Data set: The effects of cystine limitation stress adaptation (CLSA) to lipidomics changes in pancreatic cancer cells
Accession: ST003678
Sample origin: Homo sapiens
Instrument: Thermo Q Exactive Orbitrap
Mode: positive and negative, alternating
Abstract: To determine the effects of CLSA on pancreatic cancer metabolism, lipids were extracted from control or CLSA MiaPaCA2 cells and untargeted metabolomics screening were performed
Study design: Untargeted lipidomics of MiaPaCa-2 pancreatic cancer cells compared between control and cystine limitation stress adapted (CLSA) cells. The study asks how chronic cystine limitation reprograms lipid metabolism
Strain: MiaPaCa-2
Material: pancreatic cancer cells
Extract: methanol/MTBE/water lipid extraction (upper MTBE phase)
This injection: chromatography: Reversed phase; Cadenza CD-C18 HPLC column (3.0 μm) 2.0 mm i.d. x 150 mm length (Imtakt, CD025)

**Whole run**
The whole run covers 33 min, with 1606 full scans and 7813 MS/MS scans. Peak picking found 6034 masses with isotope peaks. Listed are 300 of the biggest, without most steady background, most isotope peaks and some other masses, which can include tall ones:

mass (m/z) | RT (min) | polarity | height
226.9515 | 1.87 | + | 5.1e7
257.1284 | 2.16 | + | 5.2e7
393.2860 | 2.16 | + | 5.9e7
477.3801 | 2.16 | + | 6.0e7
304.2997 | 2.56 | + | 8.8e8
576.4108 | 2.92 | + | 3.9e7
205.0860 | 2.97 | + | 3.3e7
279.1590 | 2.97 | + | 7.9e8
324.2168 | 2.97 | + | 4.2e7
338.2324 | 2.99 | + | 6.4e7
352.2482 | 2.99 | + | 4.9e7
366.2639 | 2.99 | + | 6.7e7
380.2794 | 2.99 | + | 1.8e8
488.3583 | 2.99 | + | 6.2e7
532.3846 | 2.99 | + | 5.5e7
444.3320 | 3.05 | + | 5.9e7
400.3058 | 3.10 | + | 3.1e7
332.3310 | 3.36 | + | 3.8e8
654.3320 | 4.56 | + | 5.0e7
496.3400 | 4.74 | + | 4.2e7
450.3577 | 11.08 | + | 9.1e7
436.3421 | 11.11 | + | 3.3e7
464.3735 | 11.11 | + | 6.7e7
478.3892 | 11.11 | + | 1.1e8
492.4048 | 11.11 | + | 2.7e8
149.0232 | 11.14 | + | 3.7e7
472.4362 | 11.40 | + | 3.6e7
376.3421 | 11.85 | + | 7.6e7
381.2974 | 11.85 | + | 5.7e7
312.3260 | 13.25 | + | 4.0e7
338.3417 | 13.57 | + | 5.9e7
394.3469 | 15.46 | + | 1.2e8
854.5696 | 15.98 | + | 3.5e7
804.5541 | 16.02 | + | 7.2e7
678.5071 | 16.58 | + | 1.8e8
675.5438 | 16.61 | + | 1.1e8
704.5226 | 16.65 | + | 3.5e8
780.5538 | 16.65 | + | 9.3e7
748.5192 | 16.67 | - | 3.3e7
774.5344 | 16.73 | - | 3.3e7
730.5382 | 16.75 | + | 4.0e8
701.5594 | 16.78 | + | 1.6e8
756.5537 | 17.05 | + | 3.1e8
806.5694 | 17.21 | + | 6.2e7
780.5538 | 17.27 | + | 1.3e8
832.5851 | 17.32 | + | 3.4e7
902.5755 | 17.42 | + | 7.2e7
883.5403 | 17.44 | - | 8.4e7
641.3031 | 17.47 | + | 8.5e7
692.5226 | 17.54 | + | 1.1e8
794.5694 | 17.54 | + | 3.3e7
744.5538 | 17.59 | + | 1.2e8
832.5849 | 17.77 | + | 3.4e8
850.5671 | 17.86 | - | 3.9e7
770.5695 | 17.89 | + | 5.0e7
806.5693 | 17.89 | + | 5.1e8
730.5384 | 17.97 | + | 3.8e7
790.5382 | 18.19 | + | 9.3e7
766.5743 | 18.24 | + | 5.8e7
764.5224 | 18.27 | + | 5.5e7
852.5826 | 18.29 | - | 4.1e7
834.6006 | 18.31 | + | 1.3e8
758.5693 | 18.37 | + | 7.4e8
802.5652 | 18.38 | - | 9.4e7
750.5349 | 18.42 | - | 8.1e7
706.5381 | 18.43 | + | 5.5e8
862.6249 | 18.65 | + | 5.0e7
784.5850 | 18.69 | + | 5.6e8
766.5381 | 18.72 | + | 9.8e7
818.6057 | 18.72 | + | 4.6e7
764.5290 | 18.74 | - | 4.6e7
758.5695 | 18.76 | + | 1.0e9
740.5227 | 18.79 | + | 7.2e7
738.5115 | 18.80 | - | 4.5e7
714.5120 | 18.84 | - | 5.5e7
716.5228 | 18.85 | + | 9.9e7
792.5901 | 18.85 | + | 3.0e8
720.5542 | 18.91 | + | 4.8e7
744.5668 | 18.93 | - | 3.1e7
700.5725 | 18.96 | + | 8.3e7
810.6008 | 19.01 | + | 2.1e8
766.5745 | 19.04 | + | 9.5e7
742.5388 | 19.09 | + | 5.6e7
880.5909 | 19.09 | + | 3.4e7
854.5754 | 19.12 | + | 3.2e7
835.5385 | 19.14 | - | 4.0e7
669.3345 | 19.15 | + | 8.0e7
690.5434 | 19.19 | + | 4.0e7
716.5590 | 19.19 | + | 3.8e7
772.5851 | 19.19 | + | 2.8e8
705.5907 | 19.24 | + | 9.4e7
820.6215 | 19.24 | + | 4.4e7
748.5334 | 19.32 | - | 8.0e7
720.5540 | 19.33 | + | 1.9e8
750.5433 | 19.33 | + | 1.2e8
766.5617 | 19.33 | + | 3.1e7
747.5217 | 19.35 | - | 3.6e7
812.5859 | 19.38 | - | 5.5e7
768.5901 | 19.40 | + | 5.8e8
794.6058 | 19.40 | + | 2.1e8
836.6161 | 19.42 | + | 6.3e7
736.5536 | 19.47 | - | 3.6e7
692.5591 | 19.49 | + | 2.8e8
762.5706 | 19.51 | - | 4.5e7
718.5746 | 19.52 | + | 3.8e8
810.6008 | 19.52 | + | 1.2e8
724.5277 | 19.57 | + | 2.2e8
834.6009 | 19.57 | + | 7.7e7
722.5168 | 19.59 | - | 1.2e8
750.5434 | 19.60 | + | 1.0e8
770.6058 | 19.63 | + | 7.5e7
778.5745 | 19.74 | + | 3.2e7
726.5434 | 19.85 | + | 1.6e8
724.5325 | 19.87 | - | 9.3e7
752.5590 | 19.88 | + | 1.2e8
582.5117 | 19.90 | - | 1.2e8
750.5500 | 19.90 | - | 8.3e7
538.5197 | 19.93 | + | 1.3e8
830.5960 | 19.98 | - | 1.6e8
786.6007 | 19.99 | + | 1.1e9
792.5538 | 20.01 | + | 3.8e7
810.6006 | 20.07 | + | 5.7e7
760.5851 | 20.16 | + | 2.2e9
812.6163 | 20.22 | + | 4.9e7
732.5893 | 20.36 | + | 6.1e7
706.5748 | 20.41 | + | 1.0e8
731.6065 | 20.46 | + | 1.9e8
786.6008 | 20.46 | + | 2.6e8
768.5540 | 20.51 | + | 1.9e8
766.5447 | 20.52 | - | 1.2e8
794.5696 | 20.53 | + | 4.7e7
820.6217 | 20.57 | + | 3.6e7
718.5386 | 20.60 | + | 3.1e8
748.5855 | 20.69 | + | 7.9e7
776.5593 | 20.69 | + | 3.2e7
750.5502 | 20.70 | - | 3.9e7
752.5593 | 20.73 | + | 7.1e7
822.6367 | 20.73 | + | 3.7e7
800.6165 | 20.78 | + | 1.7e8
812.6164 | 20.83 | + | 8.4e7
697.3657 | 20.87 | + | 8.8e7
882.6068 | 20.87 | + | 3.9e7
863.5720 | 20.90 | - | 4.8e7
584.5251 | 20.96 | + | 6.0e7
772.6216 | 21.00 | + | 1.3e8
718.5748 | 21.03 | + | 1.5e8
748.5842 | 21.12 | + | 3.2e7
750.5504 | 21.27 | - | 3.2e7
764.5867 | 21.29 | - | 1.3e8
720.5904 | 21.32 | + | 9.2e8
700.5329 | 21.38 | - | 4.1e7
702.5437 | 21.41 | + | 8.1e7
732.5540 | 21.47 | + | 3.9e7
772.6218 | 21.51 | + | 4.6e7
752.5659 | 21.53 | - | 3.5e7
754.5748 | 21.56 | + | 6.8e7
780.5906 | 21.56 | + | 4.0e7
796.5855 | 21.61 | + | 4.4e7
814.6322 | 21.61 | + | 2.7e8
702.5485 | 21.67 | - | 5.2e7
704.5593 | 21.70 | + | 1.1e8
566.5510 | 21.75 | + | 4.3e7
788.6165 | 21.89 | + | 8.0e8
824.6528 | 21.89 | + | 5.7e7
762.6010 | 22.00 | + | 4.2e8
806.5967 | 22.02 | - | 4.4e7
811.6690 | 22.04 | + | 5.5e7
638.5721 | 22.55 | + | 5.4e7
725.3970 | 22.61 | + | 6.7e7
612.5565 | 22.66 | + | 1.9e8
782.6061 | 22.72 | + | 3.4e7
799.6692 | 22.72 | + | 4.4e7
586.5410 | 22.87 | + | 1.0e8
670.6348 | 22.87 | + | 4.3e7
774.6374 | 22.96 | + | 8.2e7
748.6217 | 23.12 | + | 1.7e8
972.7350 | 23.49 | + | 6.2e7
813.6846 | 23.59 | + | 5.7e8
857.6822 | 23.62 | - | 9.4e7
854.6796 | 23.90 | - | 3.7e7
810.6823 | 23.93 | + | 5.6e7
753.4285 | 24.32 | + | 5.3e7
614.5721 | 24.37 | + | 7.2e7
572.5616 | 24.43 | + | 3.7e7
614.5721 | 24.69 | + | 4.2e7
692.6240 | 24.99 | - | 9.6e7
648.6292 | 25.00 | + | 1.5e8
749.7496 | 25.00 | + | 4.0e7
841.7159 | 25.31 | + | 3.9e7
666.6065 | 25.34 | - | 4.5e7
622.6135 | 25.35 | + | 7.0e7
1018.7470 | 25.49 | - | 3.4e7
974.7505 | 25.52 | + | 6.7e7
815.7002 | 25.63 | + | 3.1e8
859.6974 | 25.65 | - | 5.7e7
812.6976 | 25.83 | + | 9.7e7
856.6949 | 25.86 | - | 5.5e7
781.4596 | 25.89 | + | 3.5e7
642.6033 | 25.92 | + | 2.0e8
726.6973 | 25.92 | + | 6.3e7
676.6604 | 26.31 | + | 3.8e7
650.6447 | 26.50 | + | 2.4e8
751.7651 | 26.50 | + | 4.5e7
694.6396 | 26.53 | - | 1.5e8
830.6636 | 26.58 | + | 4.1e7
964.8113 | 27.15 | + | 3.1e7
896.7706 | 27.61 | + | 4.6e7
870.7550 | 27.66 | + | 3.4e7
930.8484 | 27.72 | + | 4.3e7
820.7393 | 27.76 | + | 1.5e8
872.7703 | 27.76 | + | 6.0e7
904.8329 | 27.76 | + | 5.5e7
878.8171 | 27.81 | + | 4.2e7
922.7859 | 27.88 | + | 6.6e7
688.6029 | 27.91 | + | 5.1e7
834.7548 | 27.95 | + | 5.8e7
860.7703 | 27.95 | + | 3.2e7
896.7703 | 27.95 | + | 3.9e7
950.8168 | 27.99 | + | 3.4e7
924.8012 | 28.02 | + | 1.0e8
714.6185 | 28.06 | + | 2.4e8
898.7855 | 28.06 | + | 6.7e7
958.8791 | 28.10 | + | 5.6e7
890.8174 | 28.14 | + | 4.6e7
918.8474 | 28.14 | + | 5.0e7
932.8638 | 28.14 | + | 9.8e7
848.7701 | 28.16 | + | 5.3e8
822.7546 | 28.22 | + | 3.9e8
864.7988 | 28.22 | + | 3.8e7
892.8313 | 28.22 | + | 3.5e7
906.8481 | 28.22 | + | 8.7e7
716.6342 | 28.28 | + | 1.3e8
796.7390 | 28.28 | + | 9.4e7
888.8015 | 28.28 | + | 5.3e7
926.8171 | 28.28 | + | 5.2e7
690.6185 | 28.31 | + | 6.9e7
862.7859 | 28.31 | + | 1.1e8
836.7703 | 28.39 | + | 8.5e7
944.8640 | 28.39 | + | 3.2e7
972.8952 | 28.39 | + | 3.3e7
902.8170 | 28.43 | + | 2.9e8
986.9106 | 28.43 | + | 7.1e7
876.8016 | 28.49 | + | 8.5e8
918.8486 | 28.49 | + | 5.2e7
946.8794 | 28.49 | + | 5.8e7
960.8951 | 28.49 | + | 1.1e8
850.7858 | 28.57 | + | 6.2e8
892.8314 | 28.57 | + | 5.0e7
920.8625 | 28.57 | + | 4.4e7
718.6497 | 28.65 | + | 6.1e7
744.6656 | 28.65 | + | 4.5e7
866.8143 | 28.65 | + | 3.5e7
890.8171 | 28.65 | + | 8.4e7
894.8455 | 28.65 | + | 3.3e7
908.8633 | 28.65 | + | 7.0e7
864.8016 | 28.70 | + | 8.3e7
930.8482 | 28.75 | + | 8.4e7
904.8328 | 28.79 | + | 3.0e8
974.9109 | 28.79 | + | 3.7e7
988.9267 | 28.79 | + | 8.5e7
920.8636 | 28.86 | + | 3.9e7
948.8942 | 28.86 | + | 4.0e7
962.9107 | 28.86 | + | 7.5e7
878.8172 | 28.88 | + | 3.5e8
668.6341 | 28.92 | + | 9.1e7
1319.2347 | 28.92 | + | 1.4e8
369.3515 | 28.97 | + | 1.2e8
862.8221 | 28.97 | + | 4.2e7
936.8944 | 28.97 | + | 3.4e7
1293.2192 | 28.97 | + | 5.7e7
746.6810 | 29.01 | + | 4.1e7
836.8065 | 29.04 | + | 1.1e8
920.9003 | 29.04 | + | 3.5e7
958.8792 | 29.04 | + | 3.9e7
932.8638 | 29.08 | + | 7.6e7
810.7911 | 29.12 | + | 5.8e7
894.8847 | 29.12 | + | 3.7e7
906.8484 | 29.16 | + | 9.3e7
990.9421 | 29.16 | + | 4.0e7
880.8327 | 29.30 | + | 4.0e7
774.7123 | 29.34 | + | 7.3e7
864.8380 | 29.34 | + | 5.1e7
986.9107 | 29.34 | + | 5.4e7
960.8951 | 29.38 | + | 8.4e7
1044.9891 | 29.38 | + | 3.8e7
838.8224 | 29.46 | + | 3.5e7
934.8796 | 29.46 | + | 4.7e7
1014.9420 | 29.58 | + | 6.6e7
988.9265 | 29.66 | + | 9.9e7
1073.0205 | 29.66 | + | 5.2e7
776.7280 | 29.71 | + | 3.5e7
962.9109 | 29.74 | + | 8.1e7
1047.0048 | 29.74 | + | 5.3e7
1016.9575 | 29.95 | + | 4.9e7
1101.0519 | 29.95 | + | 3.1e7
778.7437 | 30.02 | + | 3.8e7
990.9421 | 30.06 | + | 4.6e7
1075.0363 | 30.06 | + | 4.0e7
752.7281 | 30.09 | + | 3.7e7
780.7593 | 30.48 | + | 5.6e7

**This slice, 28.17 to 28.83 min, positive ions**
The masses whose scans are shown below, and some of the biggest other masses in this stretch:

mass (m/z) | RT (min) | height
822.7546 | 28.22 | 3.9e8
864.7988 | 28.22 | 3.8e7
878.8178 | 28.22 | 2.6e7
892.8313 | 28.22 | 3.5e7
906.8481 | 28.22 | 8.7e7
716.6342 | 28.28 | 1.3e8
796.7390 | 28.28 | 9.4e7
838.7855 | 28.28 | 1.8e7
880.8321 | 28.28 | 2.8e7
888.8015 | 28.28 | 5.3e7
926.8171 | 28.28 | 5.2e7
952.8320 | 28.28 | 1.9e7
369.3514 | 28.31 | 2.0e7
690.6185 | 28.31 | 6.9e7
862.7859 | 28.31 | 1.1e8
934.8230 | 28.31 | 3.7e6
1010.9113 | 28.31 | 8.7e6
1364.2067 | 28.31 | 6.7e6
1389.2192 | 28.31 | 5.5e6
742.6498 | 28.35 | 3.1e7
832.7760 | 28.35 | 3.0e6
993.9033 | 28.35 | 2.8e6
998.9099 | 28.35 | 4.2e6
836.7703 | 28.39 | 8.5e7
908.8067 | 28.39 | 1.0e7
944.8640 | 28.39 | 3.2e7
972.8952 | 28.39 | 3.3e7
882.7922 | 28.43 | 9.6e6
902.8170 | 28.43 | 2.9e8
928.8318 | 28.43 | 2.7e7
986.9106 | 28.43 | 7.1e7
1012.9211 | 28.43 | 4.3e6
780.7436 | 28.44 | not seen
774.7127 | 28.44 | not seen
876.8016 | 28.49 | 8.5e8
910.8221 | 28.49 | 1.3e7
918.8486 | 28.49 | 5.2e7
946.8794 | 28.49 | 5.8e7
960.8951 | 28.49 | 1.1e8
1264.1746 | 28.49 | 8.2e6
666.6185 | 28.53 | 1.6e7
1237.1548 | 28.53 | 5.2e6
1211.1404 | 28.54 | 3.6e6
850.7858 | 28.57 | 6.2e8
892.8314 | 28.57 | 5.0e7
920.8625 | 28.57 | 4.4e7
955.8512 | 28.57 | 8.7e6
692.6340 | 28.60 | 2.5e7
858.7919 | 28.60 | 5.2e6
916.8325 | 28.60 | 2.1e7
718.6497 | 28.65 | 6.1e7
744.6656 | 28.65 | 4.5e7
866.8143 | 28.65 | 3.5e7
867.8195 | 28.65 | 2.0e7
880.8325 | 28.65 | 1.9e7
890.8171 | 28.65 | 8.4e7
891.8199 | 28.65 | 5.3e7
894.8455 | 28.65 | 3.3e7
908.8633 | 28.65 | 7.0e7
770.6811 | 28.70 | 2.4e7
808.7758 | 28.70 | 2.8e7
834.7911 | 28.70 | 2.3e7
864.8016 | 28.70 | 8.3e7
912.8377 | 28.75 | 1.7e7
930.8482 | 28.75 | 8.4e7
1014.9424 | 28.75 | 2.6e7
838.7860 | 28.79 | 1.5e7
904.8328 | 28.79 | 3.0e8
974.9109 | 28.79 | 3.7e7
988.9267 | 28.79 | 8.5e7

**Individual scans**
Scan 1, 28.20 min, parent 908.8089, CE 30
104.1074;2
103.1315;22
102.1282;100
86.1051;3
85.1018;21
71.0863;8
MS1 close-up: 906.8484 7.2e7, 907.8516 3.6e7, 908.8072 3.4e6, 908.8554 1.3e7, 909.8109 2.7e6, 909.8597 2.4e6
Ion formula probably C59H106NO5+. Another ion of the same compound would help confirm this. The spectrum may be mixed.

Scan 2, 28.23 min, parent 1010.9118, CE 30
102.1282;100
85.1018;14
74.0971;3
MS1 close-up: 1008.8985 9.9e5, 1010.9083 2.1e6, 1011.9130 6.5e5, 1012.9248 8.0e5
Ion formula probably C65H120NO6+. This spectrum alone may not be enough to confirm it.

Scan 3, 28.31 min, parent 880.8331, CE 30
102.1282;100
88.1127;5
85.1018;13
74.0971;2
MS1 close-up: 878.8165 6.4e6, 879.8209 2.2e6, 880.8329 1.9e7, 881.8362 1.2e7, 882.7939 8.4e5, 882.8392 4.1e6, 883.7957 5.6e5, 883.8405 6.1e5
Ion formula probably C55H110NO6+.

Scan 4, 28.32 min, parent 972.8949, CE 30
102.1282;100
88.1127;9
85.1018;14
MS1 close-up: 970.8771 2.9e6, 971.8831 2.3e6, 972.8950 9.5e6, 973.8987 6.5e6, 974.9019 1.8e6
Ion formula probably C62H118NO6+. Class: Glycerolipids.

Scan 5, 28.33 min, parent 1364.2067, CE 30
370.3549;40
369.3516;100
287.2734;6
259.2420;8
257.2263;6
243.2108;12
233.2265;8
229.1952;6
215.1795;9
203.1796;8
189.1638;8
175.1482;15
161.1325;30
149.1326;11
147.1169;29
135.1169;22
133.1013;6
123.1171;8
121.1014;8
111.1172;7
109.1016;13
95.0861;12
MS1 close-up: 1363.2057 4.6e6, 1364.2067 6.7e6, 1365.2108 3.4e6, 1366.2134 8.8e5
Fragments with one fitting formula: 161.1325 C12H17+, 147.1169 C11H15+, 135.1169 C10H15+, 109.1016 C8H13+, 95.0861 C7H11+.

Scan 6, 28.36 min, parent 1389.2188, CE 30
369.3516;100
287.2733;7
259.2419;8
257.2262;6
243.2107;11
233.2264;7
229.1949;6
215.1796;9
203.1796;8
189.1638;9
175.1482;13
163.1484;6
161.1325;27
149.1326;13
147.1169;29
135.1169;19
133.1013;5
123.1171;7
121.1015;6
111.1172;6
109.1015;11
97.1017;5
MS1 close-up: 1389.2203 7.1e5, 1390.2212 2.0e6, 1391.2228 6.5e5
Fragments with one fitting formula: 161.1325 C12H17+, 149.1326 C11H17+, 147.1169 C11H15+, 135.1169 C10H15+, 109.1015 C8H13+.

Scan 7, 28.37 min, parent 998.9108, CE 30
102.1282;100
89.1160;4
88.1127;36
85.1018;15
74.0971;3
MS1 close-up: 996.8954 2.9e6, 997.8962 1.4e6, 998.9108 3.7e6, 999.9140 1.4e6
Fragments with one fitting formula: 102.1282 C6H16N+, 88.1127 C5H14N+, 85.1018 C6H13+.

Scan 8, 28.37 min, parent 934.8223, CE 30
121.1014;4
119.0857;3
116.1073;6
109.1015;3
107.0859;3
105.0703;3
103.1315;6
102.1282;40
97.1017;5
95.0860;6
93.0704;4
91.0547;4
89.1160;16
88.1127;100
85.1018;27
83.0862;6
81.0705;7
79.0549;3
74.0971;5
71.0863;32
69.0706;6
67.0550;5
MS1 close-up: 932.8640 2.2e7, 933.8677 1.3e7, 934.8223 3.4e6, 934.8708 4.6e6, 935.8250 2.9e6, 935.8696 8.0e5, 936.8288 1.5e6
Fragments with one fitting formula: 102.1282 C6H16N+, 88.1127 C5H14N+, 85.1018 C6H13+, 81.0705 C6H9+, 71.0863 C5H11+. The spectrum may be mixed.

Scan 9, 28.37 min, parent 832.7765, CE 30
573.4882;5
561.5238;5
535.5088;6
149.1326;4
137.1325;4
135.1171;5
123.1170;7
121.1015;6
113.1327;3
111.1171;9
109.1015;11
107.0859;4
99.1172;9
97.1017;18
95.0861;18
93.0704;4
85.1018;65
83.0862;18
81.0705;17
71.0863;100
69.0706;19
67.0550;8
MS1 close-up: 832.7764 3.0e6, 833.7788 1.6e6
Ion C53H102NO5+, likely [M+NH4]+ of C53H98O5; structure open.

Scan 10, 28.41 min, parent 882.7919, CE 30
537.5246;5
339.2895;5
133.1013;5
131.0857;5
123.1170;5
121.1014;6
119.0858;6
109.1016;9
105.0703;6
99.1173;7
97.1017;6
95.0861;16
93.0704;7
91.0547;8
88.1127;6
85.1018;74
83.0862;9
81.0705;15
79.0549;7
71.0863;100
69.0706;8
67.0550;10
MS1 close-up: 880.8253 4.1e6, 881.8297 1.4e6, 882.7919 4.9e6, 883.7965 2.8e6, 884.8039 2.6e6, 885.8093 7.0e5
Ion formula probably C57H104NO5+.

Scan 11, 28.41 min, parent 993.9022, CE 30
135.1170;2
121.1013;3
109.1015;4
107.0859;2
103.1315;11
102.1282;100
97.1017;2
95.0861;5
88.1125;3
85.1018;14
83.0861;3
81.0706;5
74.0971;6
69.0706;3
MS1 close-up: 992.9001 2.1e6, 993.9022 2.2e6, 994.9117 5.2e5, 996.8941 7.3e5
Fragments with one fitting formula: 102.1282 C6H16N+, 95.0861 C7H11+, 85.1018 C6H13+, 74.0971 C4H12N+.

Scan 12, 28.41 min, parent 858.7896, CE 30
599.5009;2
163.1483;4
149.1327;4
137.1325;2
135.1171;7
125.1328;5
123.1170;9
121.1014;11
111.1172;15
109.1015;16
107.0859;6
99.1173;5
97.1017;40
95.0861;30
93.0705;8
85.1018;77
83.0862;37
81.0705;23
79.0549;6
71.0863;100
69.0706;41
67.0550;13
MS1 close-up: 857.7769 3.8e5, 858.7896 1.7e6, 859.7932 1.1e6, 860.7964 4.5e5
Ion formula probably C55H104NO5+.

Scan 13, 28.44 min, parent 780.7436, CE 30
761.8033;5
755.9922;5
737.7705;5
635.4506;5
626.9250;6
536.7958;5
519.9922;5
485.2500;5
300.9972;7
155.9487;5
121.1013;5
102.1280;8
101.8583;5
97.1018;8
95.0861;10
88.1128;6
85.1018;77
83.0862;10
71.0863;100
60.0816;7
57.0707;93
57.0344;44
Assigned ions: 85.1018 C6H13+, 71.0863 C5H11+, 57.0707 C4H9+. Ion C49H98NO5+, likely [M+NH4]+ of C49H94O5; structure open. Class: Glycerolipids.

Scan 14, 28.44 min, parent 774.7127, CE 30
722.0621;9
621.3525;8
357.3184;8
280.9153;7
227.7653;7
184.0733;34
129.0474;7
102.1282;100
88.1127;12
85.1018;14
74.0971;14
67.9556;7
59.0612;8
Fragments with one fitting formula: 102.1282 C6H16N+, 88.1127 C5H14N+, 85.1018 C6H13+, 74.0971 C4H12N+.

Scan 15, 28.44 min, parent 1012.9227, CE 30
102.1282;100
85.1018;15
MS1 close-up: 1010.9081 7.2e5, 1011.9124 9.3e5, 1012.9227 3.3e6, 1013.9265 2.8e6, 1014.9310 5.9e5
Ion formula probably C65H122NO6+. Class: Glycerolipids.

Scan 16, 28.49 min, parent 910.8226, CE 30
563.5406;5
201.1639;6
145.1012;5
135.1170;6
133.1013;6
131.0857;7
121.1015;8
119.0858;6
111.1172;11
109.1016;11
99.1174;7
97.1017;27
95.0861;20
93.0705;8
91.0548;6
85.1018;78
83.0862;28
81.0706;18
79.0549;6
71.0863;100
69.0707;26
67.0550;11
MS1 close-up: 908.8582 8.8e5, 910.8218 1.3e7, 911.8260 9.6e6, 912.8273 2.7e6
Ion formula probably C59H108NO5+.

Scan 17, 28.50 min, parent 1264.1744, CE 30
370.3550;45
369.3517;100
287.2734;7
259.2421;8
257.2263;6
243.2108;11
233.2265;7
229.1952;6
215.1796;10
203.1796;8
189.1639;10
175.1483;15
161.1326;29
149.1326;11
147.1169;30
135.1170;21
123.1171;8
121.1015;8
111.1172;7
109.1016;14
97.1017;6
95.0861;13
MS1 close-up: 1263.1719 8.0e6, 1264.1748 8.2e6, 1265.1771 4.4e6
Fragments with one fitting formula: 161.1326 C12H17+, 147.1169 C11H15+, 135.1170 C10H15+, 109.1016 C8H13+, 95.0861 C7H11+.

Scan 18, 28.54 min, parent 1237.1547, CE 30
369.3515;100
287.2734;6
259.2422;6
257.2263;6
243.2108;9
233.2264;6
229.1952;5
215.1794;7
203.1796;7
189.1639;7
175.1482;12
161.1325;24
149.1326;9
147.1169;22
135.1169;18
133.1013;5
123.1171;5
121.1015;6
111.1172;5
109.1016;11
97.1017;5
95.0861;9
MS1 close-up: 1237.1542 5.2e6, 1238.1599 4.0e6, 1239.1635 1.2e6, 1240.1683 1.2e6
Fragments with one fitting formula: 161.1325 C12H17+, 149.1326 C11H17+, 147.1169 C11H15+, 135.1169 C10H15+, 109.1016 C8H13+.

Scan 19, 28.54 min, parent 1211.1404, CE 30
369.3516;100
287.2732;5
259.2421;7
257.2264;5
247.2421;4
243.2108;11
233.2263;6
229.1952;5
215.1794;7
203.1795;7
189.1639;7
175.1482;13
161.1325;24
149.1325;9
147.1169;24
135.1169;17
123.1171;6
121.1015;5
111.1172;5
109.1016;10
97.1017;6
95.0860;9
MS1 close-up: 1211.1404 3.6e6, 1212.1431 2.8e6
Fragments with one fitting formula: 161.1325 C12H17+, 147.1169 C11H15+, 135.1169 C10H15+, 109.1016 C8H13+, 95.0860 C7H11+.

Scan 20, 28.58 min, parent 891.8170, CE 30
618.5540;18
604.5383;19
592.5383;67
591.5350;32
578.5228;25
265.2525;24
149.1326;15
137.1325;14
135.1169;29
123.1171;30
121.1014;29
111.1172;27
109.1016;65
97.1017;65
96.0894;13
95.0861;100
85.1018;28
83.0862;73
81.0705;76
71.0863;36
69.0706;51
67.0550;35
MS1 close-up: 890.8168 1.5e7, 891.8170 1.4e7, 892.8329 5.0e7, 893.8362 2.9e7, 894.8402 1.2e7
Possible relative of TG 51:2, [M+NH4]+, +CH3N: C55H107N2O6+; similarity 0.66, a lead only. Fragments with one fitting formula: 109.1016 C8H13+, 97.1017 C7H13+, 95.0861 C7H11+, 83.0862 C6H11+, 81.0705 C6H9+.

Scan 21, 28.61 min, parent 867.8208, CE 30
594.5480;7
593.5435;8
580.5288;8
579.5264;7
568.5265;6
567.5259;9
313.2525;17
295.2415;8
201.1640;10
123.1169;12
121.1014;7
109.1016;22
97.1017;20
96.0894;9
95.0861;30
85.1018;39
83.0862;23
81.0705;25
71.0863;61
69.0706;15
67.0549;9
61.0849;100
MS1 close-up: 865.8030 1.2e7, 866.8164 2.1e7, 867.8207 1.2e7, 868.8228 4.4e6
Fragments with one fitting formula: 95.0861 C7H11+, 85.1018 C6H13+, 83.0862 C6H11+, 81.0705 C6H9+, 71.0863 C5H11+.

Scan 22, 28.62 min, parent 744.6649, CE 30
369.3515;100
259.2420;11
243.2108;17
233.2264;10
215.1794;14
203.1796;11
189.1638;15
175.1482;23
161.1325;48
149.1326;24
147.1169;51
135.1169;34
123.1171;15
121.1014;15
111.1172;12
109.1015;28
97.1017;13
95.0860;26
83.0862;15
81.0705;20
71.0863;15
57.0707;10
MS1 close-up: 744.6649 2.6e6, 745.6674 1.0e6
Peaks explained: 369.3515 C27H45+, 161.1325 C12H17+, 147.1169 C11H15+. Level 3: CE 24:5 | C51H82O2 | [M+NH4]+.

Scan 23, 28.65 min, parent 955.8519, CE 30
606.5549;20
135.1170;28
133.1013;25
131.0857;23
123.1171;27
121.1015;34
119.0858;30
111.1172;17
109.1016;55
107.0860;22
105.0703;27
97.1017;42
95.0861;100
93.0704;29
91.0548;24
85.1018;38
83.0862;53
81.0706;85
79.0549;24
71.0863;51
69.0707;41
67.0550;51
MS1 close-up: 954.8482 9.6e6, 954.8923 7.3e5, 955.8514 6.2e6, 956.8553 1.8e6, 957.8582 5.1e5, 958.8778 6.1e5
Fragments with one fitting formula: 109.1016 C8H13+, 97.1017 C7H13+, 95.0861 C7H11+, 83.0862 C6H11+, 81.0706 C6H9+.

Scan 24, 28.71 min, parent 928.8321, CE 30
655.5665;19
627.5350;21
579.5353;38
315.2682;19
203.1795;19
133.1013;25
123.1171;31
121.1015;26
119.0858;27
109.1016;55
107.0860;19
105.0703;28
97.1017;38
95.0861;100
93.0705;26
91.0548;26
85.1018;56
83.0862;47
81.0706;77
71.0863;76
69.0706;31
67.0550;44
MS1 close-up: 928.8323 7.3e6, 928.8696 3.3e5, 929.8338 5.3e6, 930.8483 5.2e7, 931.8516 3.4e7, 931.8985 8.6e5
Ion C59H110NO6+, likely [M+NH4]+ of C59H106O6; structure open. Class: Glycerolipids.

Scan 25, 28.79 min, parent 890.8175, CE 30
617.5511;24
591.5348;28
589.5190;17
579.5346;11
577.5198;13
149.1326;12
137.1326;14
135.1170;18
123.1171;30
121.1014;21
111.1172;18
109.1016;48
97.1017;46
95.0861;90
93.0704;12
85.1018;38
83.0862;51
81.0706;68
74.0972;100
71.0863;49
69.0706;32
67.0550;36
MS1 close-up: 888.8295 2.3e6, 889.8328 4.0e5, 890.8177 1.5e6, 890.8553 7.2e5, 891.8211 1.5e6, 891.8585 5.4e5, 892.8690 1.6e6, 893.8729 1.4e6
Assigned product ions: 95.0861 C7H11+, 83.0862 C6H11+, 81.0706 C6H9+. Composition C56H108NO6+; not identified further.

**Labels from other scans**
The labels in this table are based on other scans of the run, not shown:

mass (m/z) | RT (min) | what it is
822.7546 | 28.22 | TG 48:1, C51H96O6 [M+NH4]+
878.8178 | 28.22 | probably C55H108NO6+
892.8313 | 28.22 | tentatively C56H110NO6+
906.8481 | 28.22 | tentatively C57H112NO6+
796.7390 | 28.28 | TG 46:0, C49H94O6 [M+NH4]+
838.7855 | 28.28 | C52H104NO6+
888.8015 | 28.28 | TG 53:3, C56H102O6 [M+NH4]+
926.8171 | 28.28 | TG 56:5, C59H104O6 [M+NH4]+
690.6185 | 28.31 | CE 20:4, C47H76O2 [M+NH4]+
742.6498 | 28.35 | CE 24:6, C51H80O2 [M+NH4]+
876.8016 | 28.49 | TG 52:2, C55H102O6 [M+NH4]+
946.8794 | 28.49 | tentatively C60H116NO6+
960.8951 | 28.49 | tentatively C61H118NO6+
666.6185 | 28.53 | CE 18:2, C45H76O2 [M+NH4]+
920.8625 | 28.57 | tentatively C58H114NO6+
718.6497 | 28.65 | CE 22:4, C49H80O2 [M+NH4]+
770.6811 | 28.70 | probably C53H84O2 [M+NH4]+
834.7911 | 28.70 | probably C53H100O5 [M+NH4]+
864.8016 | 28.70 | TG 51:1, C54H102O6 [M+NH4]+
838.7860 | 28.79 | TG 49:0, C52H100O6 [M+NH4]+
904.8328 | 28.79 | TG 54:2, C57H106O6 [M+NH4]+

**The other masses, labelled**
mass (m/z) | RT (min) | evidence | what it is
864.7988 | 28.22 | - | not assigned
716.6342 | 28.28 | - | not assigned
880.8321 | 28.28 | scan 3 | tentatively C55H110NO6+
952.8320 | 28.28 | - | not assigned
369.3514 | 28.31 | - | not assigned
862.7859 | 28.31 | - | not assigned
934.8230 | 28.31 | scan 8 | not assigned
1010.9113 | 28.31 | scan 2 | tentatively C65H120NO6+
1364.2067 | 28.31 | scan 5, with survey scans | probably an isotope peak of 1363.2045
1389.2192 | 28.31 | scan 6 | not assigned
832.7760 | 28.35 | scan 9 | probably C53H98O5 [M+NH4]+
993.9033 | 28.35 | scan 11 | not assigned
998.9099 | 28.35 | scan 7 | not assigned
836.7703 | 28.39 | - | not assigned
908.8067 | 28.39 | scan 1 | tentatively C59H106NO5+ (the spectrum may be mixed)
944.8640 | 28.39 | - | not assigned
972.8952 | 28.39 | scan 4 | tentatively C62H118NO6+
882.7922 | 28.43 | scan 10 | tentatively C57H104NO5+
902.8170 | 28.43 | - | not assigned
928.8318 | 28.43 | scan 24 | probably C59H106O6 [M+NH4]+
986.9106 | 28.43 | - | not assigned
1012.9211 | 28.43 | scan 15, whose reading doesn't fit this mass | not assigned
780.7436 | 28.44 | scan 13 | probably C49H94O5 [M+NH4]+ (not in the survey scan, so doubtful)
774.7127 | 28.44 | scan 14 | not assigned
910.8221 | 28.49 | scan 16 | tentatively C59H108NO5+
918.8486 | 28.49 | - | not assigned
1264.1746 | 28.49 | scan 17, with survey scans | probably an isotope peak of 1263.1730
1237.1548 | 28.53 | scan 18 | not assigned
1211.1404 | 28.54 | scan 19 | not assigned
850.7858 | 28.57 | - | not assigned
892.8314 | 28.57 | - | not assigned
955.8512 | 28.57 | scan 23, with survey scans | probably an isotope peak of 954.8475
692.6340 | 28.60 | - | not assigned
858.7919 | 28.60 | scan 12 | tentatively C55H104NO5+
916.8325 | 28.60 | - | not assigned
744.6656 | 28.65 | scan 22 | CE 24:5, C51H82O2 [M+NH4]+
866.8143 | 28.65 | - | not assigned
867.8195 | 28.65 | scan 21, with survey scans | probably an isotope peak of 866.8143
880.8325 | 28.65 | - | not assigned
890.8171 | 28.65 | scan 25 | C56H108NO6+
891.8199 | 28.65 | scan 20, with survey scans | probably an isotope peak of 890.8171
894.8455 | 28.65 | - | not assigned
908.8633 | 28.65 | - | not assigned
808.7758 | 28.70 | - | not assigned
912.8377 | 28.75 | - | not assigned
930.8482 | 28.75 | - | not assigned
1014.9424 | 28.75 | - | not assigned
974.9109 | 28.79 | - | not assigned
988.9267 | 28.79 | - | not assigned